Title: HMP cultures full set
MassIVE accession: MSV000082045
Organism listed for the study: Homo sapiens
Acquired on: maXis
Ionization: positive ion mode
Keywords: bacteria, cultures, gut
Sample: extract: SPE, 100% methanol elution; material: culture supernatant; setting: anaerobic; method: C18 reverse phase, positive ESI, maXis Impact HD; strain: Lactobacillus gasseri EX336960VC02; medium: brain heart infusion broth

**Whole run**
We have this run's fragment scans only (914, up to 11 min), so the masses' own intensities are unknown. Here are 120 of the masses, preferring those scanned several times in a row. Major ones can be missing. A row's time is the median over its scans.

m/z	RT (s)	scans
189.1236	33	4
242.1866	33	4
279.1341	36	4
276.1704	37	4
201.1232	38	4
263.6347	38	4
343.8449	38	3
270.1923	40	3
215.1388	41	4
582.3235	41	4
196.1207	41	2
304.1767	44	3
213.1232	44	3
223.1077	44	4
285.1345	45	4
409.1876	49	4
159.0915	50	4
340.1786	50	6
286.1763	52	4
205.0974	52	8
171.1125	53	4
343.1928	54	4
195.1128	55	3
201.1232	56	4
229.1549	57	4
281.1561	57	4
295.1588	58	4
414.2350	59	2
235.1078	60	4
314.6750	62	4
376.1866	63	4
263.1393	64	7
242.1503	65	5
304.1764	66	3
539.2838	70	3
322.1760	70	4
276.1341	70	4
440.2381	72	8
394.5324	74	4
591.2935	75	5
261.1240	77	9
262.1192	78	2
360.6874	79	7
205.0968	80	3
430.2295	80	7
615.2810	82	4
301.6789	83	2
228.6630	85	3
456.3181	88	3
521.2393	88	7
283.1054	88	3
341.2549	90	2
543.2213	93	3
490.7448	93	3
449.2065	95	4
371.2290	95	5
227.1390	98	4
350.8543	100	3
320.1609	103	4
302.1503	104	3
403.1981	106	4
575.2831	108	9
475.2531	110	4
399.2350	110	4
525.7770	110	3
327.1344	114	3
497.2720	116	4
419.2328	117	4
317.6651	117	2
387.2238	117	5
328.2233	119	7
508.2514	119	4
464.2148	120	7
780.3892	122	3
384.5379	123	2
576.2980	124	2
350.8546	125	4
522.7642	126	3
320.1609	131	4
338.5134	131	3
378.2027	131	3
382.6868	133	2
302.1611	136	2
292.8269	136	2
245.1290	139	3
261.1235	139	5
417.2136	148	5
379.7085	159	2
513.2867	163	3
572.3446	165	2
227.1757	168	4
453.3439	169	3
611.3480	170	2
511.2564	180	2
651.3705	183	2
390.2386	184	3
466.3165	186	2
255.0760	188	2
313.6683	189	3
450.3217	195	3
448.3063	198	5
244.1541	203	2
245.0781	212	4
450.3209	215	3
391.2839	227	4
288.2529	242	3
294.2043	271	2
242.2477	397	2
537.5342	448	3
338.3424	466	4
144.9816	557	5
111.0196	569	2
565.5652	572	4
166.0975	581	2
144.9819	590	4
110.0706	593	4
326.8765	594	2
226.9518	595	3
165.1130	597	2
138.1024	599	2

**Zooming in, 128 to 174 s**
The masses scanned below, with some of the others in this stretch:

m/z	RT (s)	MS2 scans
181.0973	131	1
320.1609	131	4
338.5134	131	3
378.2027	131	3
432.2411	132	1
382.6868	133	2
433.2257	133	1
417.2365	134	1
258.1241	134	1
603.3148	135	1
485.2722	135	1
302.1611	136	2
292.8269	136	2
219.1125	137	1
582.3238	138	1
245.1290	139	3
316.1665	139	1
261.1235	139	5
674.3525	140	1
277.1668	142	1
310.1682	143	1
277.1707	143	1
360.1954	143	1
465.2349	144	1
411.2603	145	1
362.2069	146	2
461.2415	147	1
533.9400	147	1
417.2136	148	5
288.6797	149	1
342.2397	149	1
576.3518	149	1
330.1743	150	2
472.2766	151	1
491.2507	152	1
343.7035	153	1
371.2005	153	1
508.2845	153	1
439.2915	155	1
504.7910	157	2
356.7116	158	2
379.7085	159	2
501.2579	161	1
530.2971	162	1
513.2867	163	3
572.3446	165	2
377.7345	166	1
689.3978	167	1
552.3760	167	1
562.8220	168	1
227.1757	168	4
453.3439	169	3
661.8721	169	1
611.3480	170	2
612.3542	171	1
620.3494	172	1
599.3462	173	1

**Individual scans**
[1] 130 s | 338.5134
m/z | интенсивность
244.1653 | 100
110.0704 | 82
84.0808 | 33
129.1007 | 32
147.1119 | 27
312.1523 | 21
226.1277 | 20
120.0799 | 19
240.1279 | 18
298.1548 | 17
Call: Low-mass fragments fit 84.0808 C5H10N+. Commonly read as 84.0808 (lysine or pipecolate immonium), though other structures fit.

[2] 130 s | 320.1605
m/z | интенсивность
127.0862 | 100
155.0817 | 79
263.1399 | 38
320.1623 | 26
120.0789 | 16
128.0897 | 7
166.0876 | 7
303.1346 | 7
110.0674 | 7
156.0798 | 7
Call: Likely Gly-Pro-Phe, NCC(=O)N1CCCC1C(=O)NC(Cc1ccccc1)C(=O)O or a close isomer (C16H21N3O4, [M+H]+). Likely class: Polypeptides.
Annotated peaks: 127.0862: C6H11N2O+ (C10H11NO3 lost); 155.0817: C7H11N2O2+ (C9H11NO2 lost); 156.0798: C11H10N+ (C5H12N2O4 lost); 263.1399: C14H19N2O3+ (C2H3NO lost); 303.1346: C16H19N2O4+ (NH3 lost); 320.1623: C16H22N3O4+ (precursor)

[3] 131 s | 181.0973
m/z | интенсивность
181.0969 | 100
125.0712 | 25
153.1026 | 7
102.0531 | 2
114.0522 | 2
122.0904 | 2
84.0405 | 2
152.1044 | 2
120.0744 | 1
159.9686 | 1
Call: Composition C9H13N2O2+; not identified further. A better scan would help confirm this.
Annotated peaks: 125.0712: C6H9N2O+ (C3H4O lost); 153.1026: C8H13N2O+ (CO lost); 181.0969: C9H13N2O2+ (precursor)

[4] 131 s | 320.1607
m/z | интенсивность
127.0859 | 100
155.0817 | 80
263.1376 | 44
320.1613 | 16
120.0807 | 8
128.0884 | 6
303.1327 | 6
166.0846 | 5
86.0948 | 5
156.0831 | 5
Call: Likely Gly-Pro-Phe, NCC(=O)N1CCCC1C(=O)NC(Cc1ccccc1)C(=O)O or a close isomer (C16H21N3O4, [M+H]+).
Annotated peaks: 127.0859: C6H11N2O+ (C10H11NO3 lost); 155.0817: C7H11N2O2+ (C9H11NO2 lost); 166.0846: C9H12NO2+ (C7H10N2O2 lost); 263.1376: C14H19N2O3+ (C2H3NO lost); 303.1327: C16H19N2O4+ (NH3 lost); 320.1613: C16H22N3O4+ (precursor)

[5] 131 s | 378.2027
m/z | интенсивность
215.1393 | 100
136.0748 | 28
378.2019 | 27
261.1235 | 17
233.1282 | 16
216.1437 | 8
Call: Likely Tyr-Pro-Val, CC(C)C(NC(=O)C1CCCN1C(=O)C(N)Cc1ccc(O)cc1)C(=O)O or a close isomer (C19H27N3O5, [M+H]+). Likely class: Carboxylic acids and derivatives.
Annotated peaks: 136.0748: C8H10NO+; 215.1393: C10H19N2O3+ (C9H9NO2 lost); 233.1282: C13H17N2O2+ (C6H11NO3 lost); 261.1235: C14H17N2O3+ (C5H11NO2 lost); 378.2019: C19H28N3O5+ (precursor)

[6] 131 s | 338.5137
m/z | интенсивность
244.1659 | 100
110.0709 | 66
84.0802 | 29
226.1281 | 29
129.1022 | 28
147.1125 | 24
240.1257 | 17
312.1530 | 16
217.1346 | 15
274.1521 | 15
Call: Low-mass fragments fit 84.0802 C5H10N+. Commonly read as 84.0802 (lysine or pipecolate immonium), though other structures fit.

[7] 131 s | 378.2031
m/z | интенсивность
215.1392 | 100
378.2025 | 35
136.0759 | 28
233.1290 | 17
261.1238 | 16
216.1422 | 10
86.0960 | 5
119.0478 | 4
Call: Likely Tyr-Pro-Val, CC(C)C(NC(=O)C1CCCN1C(=O)C(N)Cc1ccc(O)cc1)C(=O)O or a close isomer (C19H27N3O5, [M+H]+).
Annotated peaks: 86.0960: C5H12N+; 119.0478: C8H7O+; 136.0759: C8H10NO+; 215.1392: C10H19N2O3+ (C9H9NO2 lost); 233.1290: C13H17N2O2+ (C6H11NO3 lost); 261.1238: C14H17N2O3+ (C5H11NO2 lost); 378.2025: C19H28N3O5+ (precursor)

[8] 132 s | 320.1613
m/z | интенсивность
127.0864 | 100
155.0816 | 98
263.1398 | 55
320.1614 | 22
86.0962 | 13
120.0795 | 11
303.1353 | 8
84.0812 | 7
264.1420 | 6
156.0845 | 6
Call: Likely Gly-Pro-Phe, NCC(=O)N1CCCC1C(=O)NC(Cc1ccccc1)C(=O)O or a close isomer (C16H21N3O4, [M+H]+).
Annotated peaks: 84.0812: C5H10N+; 86.0962: C5H12N+; 127.0864: C6H11N2O+ (C10H11NO3 lost); 155.0816: C7H11N2O2+ (C9H11NO2 lost); 263.1398: C14H19N2O3+ (C2H3NO lost); 320.1614: C16H22N3O4+ (precursor)

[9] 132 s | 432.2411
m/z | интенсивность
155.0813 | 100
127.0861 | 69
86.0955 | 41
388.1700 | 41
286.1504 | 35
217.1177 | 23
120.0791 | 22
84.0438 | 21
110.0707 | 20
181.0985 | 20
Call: Low-mass fragments fit 86.0955 C5H12N+, 84.0438 C4H6NO+. Commonly read as 86.0955 (leucine or isoleucine immonium), 84.0438 (glutamate or glutamine fragment), though other structures fit.

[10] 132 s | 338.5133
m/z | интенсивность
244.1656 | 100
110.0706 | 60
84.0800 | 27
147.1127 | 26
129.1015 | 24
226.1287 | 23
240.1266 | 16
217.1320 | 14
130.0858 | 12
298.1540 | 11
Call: Low-mass fragments fit 84.0800 C5H10N+. Commonly read as 84.0800 (lysine or pipecolate immonium), though other structures fit.

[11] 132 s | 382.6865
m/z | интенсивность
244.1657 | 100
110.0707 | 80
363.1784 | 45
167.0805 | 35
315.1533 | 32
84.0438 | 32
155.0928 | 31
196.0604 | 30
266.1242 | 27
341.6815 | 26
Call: Low-mass fragments fit 84.0438 C4H6NO+. Commonly read as 84.0438 (glutamate or glutamine fragment), though other structures fit.

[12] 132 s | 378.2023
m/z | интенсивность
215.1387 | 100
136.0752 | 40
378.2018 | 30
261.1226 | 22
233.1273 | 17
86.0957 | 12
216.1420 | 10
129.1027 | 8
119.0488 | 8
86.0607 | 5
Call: Tentatively Tyr-Pro-Val, CC(C)C(NC(=O)C1CCCN1C(=O)C(N)Cc1ccc(O)cc1)C(=O)O or a related isomer (C19H27N3O5, [M+H]+).
Annotated peaks: 86.0607: C4H8NO+; 86.0957: C5H12N+; 119.0488: C8H7O+; 129.1027: C6H13N2O+; 136.0752: C8H10NO+; 215.1387: C10H19N2O3+ (C9H9NO2 lost); 233.1273: C13H17N2O2+ (C6H11NO3 lost); 261.1226: C14H17N2O3+ (C5H11NO2 lost); 378.2018: C19H28N3O5+ (precursor)

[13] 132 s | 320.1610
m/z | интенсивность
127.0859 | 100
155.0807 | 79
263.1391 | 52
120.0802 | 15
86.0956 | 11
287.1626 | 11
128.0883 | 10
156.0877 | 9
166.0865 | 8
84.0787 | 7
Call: Likely Gly-Pro-Phe, NCC(=O)N1CCCC1C(=O)NC(Cc1ccccc1)C(=O)O or a close isomer (C16H21N3O4, [M+H]+). Likely class: Polypeptides.
Annotated peaks: 86.0956: C5H12N+; 127.0859: C6H11N2O+ (C10H11NO3 lost); 155.0807: C7H11N2O2+ (C9H11NO2 lost); 166.0865: C9H12NO2+ (C7H10N2O2 lost); 263.1391: C14H19N2O3+ (C2H3NO lost)

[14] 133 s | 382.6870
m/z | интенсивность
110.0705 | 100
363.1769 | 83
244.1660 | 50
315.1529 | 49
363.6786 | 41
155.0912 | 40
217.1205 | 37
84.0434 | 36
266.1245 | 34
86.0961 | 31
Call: Low-mass fragments fit 86.0961 C5H12N+. Commonly read as 86.0961 (leucine or isoleucine immonium), though other structures fit.

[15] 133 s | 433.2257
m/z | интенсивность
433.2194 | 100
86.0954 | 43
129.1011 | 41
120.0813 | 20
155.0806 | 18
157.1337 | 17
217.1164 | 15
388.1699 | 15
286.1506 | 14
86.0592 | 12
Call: Low-mass fragments fit 157.1337 C8H17N2O+, 86.0954 C5H12N+, 86.0592 C4H8NO+. Commonly read as 86.0954 (leucine or isoleucine immonium), though other structures fit.

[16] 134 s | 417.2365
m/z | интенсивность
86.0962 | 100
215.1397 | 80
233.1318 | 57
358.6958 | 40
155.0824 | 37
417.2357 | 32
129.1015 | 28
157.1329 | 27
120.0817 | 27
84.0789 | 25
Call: Tentative composition C18H33N4O7+. The call may need more than this one scan.
Annotated peaks: 86.0962: C5H12N+; 129.1015: C6H13N2O+; 157.1329: C8H17N2O+; 215.1397: C10H19N2O3+; 417.2357: C18H33N4O7+ (precursor)

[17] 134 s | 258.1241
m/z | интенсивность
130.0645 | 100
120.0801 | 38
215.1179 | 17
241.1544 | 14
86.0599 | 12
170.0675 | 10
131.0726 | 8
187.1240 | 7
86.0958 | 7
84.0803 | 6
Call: Tentative composition C14H16N3O2+.
Annotated peaks: 84.0803: C5H10N+ (C9H6N2O2 lost); 86.0599: C4H8NO+ (C10H8N2O lost); 130.0645: C9H8N+ (C5H8N2O2 lost); 215.1179: C13H15N2O+ (HNCO lost)

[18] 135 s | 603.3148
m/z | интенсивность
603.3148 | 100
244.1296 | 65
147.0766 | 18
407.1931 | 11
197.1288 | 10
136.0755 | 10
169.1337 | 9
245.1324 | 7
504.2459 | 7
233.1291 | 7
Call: Likely CC(C)C(N)C(=O)N1CCCC1C(=O)NC(Cc1ccc(O)cc1)C(=O)N1CCCC1C(=O)NC(CCC(N)=O)C(=O)O or a close isomer (C29H42N6O8, [M+H]+). Likely class: Polypeptides.
Annotated peaks: 136.0755: C8H10NO+; 147.0766: C5H11N2O3+; 169.1337: C9H17N2O+; 197.1288: C10H17N2O2+; 233.1291: C13H17N2O2+; 603.3148: C29H43N6O8+ (precursor)

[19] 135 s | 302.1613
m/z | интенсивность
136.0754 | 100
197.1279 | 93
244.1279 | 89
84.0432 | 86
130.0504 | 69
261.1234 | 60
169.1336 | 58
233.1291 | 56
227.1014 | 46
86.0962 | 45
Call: Low-mass fragments fit 169.1336 C9H17N2O+, 86.0962 C5H12N+. Commonly read as 86.0962 (leucine or isoleucine immonium), though other structures fit.

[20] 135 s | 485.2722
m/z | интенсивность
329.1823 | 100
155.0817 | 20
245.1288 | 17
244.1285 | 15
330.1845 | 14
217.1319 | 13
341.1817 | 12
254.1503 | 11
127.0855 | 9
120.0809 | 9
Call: No annotation.

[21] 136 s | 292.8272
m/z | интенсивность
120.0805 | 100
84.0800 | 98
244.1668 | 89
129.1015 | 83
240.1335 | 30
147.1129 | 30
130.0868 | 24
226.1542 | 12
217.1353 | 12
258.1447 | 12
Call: Low-mass fragments fit 84.0800 C5H10N+. Commonly read as 84.0800 (lysine or pipecolate immonium), though other structures fit.

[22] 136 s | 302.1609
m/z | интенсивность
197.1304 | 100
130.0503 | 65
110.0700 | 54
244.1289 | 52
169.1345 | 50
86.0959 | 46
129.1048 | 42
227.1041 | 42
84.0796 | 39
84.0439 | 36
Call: Low-mass fragments fit 86.0959 C5H12N+, 84.0796 C5H10N+, 84.0439 C4H6NO+. Commonly read as 86.0959 (leucine or isoleucine immonium), 84.0796 (lysine or pipecolate immonium), 84.0439 (glutamate or glutamine fragment), though other structures fit.

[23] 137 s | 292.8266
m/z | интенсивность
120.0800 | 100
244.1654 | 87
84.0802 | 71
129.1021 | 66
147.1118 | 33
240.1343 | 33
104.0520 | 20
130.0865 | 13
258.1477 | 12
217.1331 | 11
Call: Low-mass fragments fit 84.0802 C5H10N+. Commonly read as 84.0802 (lysine or pipecolate immonium), though other structures fit.

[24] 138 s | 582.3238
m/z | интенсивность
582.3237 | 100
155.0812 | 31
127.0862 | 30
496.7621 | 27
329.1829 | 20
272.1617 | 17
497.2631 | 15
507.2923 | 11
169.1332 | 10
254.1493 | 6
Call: Losses from the precursor: C2H5NO2 to 507.2923.

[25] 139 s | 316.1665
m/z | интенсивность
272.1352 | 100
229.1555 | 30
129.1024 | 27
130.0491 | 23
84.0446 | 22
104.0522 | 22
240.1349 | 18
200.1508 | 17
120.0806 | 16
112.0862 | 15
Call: Low-mass fragments fit 130.0491 C5H8NO3+, 129.1024 C6H13N2O+, 84.0446 C4H6NO+. Commonly read as 84.0446 (glutamate or glutamine fragment), though other structures fit.

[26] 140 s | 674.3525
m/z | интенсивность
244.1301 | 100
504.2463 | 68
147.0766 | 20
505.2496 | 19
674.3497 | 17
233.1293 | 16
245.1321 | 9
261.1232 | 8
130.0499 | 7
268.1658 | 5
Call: Tentatively CC(N)C(=O)NC(C(=O)N1CCCC1C(=O)NC(Cc1ccc(O)cc1)C(=O)N1CCCC1C(=O)NC(CCC(N)=O)C(=O)O)C(C)C or a related isomer (C32H47N7O9, [M+H]+).
Annotated peaks: 130.0499: C5H8NO3+; 147.0766: C5H11N2O3+; 233.1293: C13H17N2O2+; 261.1232: C14H17N2O3+

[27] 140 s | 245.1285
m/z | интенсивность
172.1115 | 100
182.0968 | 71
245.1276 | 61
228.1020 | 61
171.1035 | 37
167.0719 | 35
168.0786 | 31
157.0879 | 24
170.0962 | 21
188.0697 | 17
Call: Tentatively CC1(C)NC(C(=O)O)Cc2c1[nH]c1ccccc21 or a related isomer (C14H16N2O2, [M+H]+).
Candidates for C14H16N2O2 [M+H]+, with the chance of each: CC1(C)NC(C(=O)O)Cc2c1[nH]c1ccccc21, p=0.36; CCC1NC(C(=O)O)Cc2c1[nH]c1ccccc21, p=0.18; not listed, p=0.46
Annotated peaks: 157.0879: C11H11N+•; 167.0719: C12H9N+•; 170.0962: C12H12N+ (C2H5NO2 lost); 171.1035: C12H13N+•; 172.1115: C12H14N+ (C2H3NO2 lost); 182.0968: C13H12N+ (CH5NO2 lost); 188.0697: C11H10NO2+ (C3H7N lost); 228.1020: C14H14NO2+ (NH3 lost); 245.1276: C14H17N2O2+ (precursor)

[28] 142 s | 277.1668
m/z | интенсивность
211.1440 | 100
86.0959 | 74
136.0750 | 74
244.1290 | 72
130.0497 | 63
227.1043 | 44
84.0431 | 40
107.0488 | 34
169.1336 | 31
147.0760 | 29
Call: Low-mass fragments fit 169.1336 C9H17N2O+, 86.0959 C5H12N+. Commonly read as 86.0959 (leucine or isoleucine immonium), though other structures fit.

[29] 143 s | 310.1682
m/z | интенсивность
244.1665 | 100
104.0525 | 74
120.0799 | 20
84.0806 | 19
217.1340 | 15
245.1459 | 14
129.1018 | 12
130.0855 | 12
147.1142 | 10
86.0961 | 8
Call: Low-mass fragments fit 86.0961 C5H12N+, 84.0806 C5H10N+. Commonly read as 84.0806 (lysine or pipecolate immonium), though other structures fit. Ranked ion formulas (unconfirmed): C13H28NO5S+, score 0.15.

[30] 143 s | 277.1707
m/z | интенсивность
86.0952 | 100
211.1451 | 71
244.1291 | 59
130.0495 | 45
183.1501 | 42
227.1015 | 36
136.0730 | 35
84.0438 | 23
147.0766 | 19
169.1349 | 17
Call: Low-mass fragments fit 86.0952 C5H12N+, 84.0438 C4H6NO+. Commonly read as 86.0952 (leucine or isoleucine immonium), 84.0438 (glutamate or glutamine fragment), though other structures fit.

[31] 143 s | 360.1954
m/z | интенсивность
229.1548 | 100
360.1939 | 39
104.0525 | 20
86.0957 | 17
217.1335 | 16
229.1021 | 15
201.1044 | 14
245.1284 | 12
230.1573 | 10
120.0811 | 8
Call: C16H30N3O4S+; most likely C16H29N3O4S as [M+H]+. No structure assigned.
Candidates for C16H29N3O4S [M+H]+, with the chance of each: Met-Pro-Ile, CCC(C)C(NC(=O)C1CCCN1C(=O)C(N)CCSC)C(=O)O, p=0.26; Met-Pro-Leu, CSCCC(N)C(=O)N1CCCC1C(=O)NC(CC(C)C)C(=O)O, p=0.21; not listed, p=0.53
Annotated peaks: 86.0957: C5H12N+; 104.0525: C4H10NS+; 201.1044: C9H17N2OS+ (C7H13NO3 lost); 217.1335: C13H17N2O+; 229.1021: C15H17S+; 229.1548: C11H21N2O3+ (C5H9NOS lost); 245.1284: C14H17N2O2+; 360.1939: C16H30N3O4S+ (precursor)

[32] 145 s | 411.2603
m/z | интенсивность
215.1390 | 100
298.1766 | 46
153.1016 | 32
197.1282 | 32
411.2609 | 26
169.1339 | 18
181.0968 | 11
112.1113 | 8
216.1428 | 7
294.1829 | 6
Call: C20H35N4O5+; most likely C20H34N4O5 as [M+H]+. No structure assigned.
Annotated peaks: 112.1113: C7H14N+; 153.1016: C8H13N2O+; 169.1339: C9H17N2O+; 181.0968: C9H13N2O2+; 197.1282: C10H17N2O2+; 215.1390: C10H19N2O3+ (C10H16N2O2 lost); 411.2609: C20H35N4O5+ (precursor)

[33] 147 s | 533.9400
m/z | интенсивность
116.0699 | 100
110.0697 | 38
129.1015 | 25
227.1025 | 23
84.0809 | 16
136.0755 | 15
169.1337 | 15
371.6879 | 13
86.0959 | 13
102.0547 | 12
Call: Low-mass fragments fit 169.1337 C9H17N2O+, 116.0699 C5H10NO2+, 102.0547 C4H8NO2+, 86.0959 C5H12N+, 84.0809 C5H10N+. Commonly read as 84.0809 (lysine or pipecolate immonium), though other structures fit.

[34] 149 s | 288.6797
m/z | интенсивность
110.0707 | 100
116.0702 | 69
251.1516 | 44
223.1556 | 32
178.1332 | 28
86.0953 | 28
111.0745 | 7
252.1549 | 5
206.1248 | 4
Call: Low-mass fragments fit 86.0953 C5H12N+. Commonly read as 86.0953 (leucine or isoleucine immonium), though other structures fit.

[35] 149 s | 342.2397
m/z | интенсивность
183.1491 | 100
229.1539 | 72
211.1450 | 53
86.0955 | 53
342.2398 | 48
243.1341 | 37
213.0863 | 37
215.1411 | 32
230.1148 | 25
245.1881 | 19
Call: Likely diprotin A, CCC(C)C(N)C(=O)N1CCCC1C(=O)NC(C(=O)O)C(C)CC or a close isomer (C17H31N3O4, [M+H]+).
Annotated peaks: 86.0955: C5H12N+; 183.1491: C10H19N2O+ (C7H13NO3 lost); 213.0863: C9H13N2O4+ (C8H19N lost); 215.1411: C15H19O+; 229.1539: C11H21N2O3+ (C6H11NO lost); 243.1341: C11H19N2O4+ (C6H13N lost); 245.1881: C15H23N3+•; 342.2398: C17H32N3O4+ (precursor)

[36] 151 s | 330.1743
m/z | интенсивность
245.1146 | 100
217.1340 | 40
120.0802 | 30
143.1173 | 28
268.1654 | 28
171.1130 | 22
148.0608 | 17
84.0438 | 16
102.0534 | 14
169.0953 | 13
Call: Low-mass fragments fit 102.0534 C4H8NO2+, 84.0438 C4H6NO+. Commonly read as 84.0438 (glutamate or glutamine fragment), though other structures fit.

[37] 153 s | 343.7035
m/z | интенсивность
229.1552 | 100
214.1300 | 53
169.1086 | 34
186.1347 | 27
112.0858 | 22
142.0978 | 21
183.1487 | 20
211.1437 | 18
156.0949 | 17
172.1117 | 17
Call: No confident match or formula.

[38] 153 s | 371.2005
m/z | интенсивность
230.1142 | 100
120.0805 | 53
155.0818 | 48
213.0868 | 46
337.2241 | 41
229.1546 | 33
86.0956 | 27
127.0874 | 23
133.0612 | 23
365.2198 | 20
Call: Low-mass fragments fit 86.0956 C5H12N+. Commonly read as 86.0956 (leucine or isoleucine immonium), though other structures fit.

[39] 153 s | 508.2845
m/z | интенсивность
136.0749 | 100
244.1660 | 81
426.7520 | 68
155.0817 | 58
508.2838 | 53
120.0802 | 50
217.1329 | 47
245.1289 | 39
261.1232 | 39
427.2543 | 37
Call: Unknown.

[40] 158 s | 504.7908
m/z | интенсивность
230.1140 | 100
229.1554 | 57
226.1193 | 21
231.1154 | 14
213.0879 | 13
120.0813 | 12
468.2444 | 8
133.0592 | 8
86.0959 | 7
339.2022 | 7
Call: Low-mass fragments fit 86.0959 C5H12N+.

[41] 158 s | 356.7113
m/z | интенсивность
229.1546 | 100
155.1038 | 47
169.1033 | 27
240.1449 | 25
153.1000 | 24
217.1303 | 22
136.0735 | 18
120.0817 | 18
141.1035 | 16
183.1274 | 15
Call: Not annotated.

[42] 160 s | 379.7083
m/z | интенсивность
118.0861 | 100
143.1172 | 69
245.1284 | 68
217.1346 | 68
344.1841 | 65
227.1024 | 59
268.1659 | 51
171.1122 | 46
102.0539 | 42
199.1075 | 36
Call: Low-mass fragments fit 118.0861 C5H12NO2+, 102.0539 C4H8NO2+.

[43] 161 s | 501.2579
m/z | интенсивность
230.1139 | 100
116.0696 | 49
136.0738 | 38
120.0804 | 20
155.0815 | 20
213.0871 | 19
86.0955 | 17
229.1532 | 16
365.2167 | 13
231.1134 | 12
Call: Low-mass fragments fit 116.0696 C5H10NO2+, 86.0955 C5H12N+.

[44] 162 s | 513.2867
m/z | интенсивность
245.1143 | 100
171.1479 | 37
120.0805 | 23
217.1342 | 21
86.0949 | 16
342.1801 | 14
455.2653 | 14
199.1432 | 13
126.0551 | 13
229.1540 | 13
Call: Low-mass fragments fit 126.0551 C6H8NO2+, 86.0949 C5H12N+. Commonly read as 86.0949 (leucine or isoleucine immonium), though other structures fit.

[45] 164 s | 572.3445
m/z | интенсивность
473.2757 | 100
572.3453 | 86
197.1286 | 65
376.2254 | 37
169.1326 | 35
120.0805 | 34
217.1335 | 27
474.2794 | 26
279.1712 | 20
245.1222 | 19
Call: Tentatively CC(C)CC(NC(=O)C(Cc1ccccc1)NC(=O)C1CCCN1C(=O)C1CCCN1C(=O)C(N)C(C)C)C(=O)O or a related isomer (C30H45N5O6, [M+H]+).
Annotated peaks: 169.1326: C9H17N2O+; 197.1286: C10H17N2O2+; 217.1335: C13H17N2O+; 245.1222: C9H17N4O4+; 376.2254: C25H30NO2+ (C5H16N4O4 lost); 473.2757: C25H37N4O5+ (C5H9NO lost); 572.3453: C30H46N5O6+ (precursor)

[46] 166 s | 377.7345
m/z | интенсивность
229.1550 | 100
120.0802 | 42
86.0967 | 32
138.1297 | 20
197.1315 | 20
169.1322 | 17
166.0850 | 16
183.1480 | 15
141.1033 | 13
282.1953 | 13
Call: Low-mass fragments fit 86.0967 C5H12N+. Commonly read as 86.0967 (leucine or isoleucine immonium), though other structures fit.

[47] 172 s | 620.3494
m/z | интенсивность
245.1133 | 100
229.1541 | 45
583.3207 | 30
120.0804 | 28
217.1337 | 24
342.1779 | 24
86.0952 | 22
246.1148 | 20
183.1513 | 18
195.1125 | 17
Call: Low-mass fragments fit 86.0952 C5H12N+. Commonly read as 86.0952 (leucine or isoleucine immonium), though other structures fit.

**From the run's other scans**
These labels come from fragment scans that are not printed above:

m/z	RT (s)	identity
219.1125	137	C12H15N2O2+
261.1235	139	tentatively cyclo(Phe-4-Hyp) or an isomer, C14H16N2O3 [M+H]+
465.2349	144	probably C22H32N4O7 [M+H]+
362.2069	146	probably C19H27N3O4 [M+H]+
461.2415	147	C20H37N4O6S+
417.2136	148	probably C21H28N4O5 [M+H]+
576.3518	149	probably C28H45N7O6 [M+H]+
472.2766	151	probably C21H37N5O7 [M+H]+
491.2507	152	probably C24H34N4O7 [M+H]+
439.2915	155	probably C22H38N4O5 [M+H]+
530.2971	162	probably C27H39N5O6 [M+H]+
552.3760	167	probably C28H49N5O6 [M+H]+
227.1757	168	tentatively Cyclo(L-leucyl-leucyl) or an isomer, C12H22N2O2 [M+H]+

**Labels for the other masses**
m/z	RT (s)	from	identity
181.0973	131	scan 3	probably C9H13N2O2+
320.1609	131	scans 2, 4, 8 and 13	likely Gly-Pro-Phe or an isomer, C16H21N3O4 [M+H]+
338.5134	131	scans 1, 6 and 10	no label
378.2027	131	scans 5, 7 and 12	likely Tyr-Pro-Val or an isomer, C19H27N3O5 [M+H]+
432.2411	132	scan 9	no label
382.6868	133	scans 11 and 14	no label
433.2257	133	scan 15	no label
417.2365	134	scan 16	tentatively C18H33N4O7+
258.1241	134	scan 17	tentatively C14H16N3O2+
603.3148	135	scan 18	likely CC(C)C(N)C(=O)N1CCCC1C(=O)NC(Cc1ccc(O)cc1)C(=O)N1CCCC1C(=O)NC(CCC(N)=O)C(=O)O or an isomer, C29H42N6O8 [M+H]+
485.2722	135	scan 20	no label
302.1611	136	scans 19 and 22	no label
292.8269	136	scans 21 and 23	no label
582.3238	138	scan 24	no label
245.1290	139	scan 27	tentatively CC1(C)NC(C(=O)O)Cc2c1[nH]c1ccccc21 or an isomer, C14H16N2O2 [M+H]+
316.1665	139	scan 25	no label
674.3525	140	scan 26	tentatively CC(N)C(=O)NC(C(=O)N1CCCC1C(=O)NC(Cc1ccc(O)cc1)C(=O)N1CCCC1C(=O)NC(CCC(N)=O)C(=O)O)C(C)C or an isomer, C32H47N7O9 [M+H]+
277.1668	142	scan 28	no label
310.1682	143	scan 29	no label
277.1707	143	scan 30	no label
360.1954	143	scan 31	probably C16H29N3O4S [M+H]+
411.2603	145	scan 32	probably C20H34N4O5 [M+H]+
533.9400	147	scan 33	no label
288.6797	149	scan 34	no label
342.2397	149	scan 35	likely diprotin A or an isomer, C17H31N3O4 [M+H]+
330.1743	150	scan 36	no label
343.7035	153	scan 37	no label
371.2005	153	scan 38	no label
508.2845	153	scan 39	no label
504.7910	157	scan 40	no label
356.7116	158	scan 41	no label
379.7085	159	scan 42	no label
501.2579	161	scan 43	no label
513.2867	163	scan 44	no label
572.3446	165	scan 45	tentatively CC(C)CC(NC(=O)C(Cc1ccccc1)NC(=O)C1CCCN1C(=O)C1CCCN1C(=O)C(N)C(C)C)C(=O)O or an isomer, C30H45N5O6 [M+H]+
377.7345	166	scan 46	no label
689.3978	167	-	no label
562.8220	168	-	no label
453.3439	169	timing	probably [2M+H]+ of the molecule that gives 227.1757 (tentatively Cyclo(L-leucyl-leucyl) or an isomer)
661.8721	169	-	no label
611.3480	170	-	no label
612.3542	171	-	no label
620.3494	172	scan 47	no label
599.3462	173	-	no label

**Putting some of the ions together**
- At 168 s, 2 masses probably come from one molecule, tentatively Cyclo(L-leucyl-leucyl) or an isomer (C12H22N2O2): 227.1757 [M+H]+ and 453.3439 [2M+H]+.